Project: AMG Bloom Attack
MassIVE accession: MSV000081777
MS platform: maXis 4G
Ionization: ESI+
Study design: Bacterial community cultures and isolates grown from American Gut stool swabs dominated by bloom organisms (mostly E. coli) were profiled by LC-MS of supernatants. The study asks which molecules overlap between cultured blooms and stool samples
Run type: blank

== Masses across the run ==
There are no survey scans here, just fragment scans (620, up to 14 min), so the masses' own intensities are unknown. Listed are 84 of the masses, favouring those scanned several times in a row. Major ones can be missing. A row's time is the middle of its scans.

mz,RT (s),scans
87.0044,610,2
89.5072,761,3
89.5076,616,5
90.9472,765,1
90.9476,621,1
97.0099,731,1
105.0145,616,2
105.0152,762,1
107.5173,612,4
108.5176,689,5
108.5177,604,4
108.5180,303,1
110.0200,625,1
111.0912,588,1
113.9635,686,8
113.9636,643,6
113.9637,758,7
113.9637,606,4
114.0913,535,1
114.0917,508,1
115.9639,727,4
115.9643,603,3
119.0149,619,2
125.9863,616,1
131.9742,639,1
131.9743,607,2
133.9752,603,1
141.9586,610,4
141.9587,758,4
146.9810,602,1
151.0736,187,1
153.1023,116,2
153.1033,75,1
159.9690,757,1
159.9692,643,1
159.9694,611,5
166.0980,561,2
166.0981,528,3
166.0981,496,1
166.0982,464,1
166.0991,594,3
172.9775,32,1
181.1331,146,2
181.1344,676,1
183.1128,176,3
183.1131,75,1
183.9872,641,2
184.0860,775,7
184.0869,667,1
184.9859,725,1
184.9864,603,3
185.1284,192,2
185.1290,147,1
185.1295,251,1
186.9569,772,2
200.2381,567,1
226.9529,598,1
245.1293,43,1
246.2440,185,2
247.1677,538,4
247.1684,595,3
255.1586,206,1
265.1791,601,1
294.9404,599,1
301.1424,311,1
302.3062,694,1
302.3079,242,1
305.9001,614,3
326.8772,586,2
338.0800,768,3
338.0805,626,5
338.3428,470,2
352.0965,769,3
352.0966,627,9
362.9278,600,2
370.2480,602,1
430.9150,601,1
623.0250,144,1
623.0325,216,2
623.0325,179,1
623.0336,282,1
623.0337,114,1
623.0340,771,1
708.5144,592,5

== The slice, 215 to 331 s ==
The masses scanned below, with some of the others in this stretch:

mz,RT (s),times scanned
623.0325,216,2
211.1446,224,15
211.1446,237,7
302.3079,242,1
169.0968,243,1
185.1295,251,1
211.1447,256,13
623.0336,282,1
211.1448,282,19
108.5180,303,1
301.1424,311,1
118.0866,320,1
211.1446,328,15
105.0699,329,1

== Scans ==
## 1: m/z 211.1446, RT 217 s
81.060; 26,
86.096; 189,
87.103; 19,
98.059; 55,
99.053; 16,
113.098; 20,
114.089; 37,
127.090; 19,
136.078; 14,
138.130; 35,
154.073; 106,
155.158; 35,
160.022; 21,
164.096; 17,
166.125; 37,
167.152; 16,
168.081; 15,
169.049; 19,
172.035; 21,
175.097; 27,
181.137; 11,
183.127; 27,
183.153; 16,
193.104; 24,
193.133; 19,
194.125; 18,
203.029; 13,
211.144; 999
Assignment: [M+H]+ of C11H18N2O2; a weak lead is Cyclo(proline-leucine), CC(C)CC1NC(=O)C2CCCN2C1=O or something close to it. Confidence 0.56.
Assigned peaks: 211.144: C11H19N2O2+ (precursor); 193.133: C11H17N2O+; 98.059: C5H8NO+; 86.096: C5H12N+

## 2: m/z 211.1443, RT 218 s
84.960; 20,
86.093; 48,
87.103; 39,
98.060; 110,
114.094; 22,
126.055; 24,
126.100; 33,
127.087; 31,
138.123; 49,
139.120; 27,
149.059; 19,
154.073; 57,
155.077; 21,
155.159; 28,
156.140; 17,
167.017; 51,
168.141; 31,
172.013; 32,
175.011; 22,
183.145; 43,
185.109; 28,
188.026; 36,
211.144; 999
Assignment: [M+H]+ of C11H18N2O2; a weak lead is Cyclo(proline-leucine), CC(C)CC1NC(=O)C2CCCN2C1=O or something close to it.

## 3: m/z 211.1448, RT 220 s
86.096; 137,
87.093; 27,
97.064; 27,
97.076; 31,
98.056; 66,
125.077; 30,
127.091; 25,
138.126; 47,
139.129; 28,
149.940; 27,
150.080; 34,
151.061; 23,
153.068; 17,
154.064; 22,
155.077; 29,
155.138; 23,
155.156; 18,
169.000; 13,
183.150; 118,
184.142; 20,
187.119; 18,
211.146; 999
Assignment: Losses from the precursor: CO to 183.150.

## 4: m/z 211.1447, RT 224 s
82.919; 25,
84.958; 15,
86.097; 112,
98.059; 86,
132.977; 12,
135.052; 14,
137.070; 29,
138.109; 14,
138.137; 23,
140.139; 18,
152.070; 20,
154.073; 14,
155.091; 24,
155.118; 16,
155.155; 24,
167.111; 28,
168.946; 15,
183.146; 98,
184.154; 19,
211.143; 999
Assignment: Ion formula probably C11H19N2O2+.

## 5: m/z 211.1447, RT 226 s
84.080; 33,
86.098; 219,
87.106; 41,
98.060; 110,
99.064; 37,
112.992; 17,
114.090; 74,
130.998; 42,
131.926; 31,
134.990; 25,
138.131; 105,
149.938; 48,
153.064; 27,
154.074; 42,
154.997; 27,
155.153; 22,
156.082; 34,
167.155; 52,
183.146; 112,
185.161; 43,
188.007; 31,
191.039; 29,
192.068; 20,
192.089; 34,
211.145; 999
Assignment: [M+H]+ of C11H18N2O2; a weak lead is Cyclo(proline-leucine), CC(C)CC1NC(=O)C2CCCN2C1=O or something close to it.

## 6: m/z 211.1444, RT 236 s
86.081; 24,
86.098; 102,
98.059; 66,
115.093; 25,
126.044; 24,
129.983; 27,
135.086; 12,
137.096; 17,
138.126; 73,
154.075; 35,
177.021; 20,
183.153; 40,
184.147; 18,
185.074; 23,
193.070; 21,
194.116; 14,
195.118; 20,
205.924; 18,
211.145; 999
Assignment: The ion is C11H19N2O2+.

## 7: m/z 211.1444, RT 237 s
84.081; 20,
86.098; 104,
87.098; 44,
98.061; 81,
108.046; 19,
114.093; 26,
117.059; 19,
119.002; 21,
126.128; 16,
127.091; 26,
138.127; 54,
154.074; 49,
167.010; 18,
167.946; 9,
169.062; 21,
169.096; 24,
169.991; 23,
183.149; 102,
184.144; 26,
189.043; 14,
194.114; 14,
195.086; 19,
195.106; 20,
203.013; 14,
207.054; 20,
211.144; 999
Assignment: The ion is C11H19N2O2+.

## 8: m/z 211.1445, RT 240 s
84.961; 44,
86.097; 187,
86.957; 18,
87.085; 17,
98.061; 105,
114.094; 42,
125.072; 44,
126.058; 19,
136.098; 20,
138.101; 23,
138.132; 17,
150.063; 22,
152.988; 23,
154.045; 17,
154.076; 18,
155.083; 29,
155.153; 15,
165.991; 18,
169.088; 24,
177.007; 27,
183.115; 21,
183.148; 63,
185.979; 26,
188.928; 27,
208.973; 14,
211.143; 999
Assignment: [M+H]+ of C11H18N2O2; a weak lead is Cyclo(proline-leucine), CC(C)CC1NC(=O)C2CCCN2C1=O or something close to it. Confidence 0.52. Class: Carboxylic acids and derivatives.
Ranked candidates for C11H18N2O2 [M+H]+: Cyclo(proline-leucine), CC(C)CC1NC(=O)C2CCCN2C1=O, p=0.32; CCCCC1NC(=O)C2CCCN2C1=O, p=0.05; something else, p=0.63
Assigned peaks: 211.143: C11H19N2O2+ (precursor); 183.148: C10H19N2O+; 155.153: C9H19N2+; 155.083: C7H11N2O2+; 125.072: C6H9N2O+; 98.061: C5H8NO+; 86.097: C5H12N+

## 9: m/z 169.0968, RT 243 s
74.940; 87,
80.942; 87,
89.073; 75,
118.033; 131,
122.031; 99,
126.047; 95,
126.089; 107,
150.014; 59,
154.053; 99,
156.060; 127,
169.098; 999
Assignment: Ion formula probably C8H13N2O2+. A better scan would help confirm this.

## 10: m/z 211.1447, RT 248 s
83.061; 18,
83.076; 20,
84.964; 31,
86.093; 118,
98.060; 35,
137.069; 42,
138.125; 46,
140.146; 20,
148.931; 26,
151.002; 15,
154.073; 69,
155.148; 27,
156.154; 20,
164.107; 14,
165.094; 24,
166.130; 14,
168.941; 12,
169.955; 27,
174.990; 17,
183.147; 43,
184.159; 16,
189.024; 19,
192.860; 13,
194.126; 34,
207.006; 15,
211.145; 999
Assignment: Ion formula probably C11H19N2O2+.

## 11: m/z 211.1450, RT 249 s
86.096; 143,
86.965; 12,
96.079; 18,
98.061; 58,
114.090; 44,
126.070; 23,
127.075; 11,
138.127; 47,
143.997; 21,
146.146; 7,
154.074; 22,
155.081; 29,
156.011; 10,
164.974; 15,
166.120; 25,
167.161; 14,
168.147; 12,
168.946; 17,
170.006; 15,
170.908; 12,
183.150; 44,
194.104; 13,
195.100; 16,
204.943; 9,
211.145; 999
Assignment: Likely formula C11H18N2O2 ([M+H]+, ion C11H19N2O2+). Confidence 0.77. Class: Carboxylic acids and derivatives.
Ranked candidates for C11H18N2O2 [M+H]+: Cyclo(proline-leucine), CC(C)CC1NC(=O)C2CCCN2C1=O, p=0.44; CCCCC1NC(=O)C2CCCN2C1=O, p=0.09; something else, p=0.47
Assigned peaks: 211.145: C11H19N2O2+ (precursor); 183.150: C10H19N2O+; 166.120: C10H16NO+; 155.081: C7H11N2O2+; 138.127: C9H16N+; 114.090: C6H12NO+; 98.061: C5H8NO+; 96.079: C6H10N+; 86.096: C5H12N+

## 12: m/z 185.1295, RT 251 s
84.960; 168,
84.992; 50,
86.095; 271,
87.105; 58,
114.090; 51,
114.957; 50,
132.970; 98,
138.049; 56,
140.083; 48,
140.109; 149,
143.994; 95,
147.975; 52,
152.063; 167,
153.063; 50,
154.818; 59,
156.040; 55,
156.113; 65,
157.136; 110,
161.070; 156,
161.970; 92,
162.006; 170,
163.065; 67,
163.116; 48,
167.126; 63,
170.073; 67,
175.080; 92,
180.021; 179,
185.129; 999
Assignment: Ion formula probably C9H17N2O2+. A better scan would help confirm this.

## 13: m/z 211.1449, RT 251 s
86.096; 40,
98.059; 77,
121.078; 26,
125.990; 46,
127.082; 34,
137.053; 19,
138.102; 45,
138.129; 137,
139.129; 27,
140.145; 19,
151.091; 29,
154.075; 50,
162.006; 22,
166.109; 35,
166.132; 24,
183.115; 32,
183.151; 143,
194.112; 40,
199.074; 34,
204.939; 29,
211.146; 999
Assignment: Unknown.

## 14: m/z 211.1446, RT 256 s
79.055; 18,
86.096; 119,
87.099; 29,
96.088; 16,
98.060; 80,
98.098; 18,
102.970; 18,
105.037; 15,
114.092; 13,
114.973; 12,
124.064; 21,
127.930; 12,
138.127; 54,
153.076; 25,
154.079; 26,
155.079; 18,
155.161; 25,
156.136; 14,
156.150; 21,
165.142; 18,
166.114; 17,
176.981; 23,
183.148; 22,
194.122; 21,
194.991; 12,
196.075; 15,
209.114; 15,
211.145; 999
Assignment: The ion is C11H19N2O2+.

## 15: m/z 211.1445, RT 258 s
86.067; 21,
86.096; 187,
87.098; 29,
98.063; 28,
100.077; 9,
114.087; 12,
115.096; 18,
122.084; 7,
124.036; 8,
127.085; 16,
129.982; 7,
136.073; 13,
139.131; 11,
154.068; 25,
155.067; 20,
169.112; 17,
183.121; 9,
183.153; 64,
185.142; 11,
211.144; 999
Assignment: Likely formula C11H18N2O2 ([M+H]+, ion C11H19N2O2+). Confidence 0.81. Class: Carboxylic acids and derivatives.
Ranked candidates for C11H18N2O2 [M+H]+: Cyclo(proline-leucine), CC(C)CC1NC(=O)C2CCCN2C1=O, p=0.17; CCCCC1NC(=O)C2CCCN2C1=O, p=0.07; something else, p=0.76
Assigned peaks: 211.144: C11H19N2O2+ (precursor); 127.085: C6H11N2O+; 100.077: C5H10NO+; 86.096: C5H12N+

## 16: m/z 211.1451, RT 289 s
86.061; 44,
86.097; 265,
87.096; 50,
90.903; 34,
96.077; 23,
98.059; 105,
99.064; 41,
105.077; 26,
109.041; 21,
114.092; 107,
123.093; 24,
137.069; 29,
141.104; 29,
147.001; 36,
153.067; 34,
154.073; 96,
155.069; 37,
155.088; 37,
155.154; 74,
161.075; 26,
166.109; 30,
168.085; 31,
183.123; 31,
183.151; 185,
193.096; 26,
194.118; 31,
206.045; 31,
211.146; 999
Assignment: [M+H]+ of C11H18N2O2; a weak lead is Cyclo(proline-leucine), CC(C)CC1NC(=O)C2CCCN2C1=O or something close to it. Confidence 0.62. Class: Carboxylic acids and derivatives.
Assigned peaks: 211.146: C11H19N2O2+ (precursor); 194.118: C11H16NO2+; 183.151: C10H19N2O+; 155.154: C9H19N2+; 153.067: C7H9N2O2+; 137.069: C7H9N2O+; 123.093: C7H11N2+; 114.092: C6H12NO+; 109.041: C5H5N2O+; 98.059: C5H8NO+; 86.097: C5H12N+; 86.061: C4H8NO+

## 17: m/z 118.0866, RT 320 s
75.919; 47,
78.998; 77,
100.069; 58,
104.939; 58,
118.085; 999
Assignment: Ion formula probably C5H12NO2+.

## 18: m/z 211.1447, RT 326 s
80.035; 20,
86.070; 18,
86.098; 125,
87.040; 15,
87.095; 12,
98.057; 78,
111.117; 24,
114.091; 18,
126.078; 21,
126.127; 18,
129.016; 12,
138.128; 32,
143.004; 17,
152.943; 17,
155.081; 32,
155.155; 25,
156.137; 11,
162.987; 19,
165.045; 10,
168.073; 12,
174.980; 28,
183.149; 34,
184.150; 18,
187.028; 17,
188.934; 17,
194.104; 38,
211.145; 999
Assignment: [M+H]+ of C11H18N2O2; a weak lead is Cyclo(proline-leucine), CC(C)CC1NC(=O)C2CCCN2C1=O or something close to it. Confidence 0.52. Class: Carboxylic acids and derivatives.
Ranked candidates for C11H18N2O2 [M+H]+: Cyclo(proline-leucine), CC(C)CC1NC(=O)C2CCCN2C1=O, p=0.32; CCCCC1NC(=O)C2CCCN2C1=O, p=0.07; something else, p=0.61
Assigned peaks: 211.145: C11H19N2O2+ (precursor); 183.149: C10H19N2O+; 156.137: C9H18NO+; 155.155: C9H19N2+; 155.081: C7H11N2O2+; 138.128: C9H16N+; 126.127: C8H16N+; 114.091: C6H12NO+; 111.117: C8H15+; 86.098: C5H12N+

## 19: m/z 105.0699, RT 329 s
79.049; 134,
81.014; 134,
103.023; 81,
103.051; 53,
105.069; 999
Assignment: Ion formula probably C8H9+.

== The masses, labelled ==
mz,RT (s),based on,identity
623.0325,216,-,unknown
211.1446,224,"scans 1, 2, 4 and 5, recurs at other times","tentatively Cyclo(proline-leucine) or an isomer, C11H18N2O2 [M+H]+ (perhaps background, or a peak's tail)"
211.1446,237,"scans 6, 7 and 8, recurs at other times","tentatively Cyclo(proline-leucine) or an isomer, C11H18N2O2 [M+H]+ (perhaps background, or a peak's tail)"
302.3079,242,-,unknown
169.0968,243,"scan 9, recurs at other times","tentatively C8H13N2O2+ (perhaps background, or a peak's tail)"
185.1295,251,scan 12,tentatively C9H17N2O2+
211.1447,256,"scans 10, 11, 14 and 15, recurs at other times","probably C11H18N2O2 [M+H]+ (perhaps background, or a peak's tail)"
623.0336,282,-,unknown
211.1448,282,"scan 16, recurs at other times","tentatively Cyclo(proline-leucine) or an isomer, C11H18N2O2 [M+H]+ (perhaps background, or a peak's tail)"
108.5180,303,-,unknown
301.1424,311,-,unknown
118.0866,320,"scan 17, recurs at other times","tentatively C5H12NO2+ (perhaps background, or a peak's tail)"
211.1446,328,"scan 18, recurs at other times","tentatively Cyclo(proline-leucine) or an isomer, C11H18N2O2 [M+H]+ (perhaps background, or a peak's tail)"
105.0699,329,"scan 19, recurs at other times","tentatively C8H9+ (perhaps background, or a peak's tail)"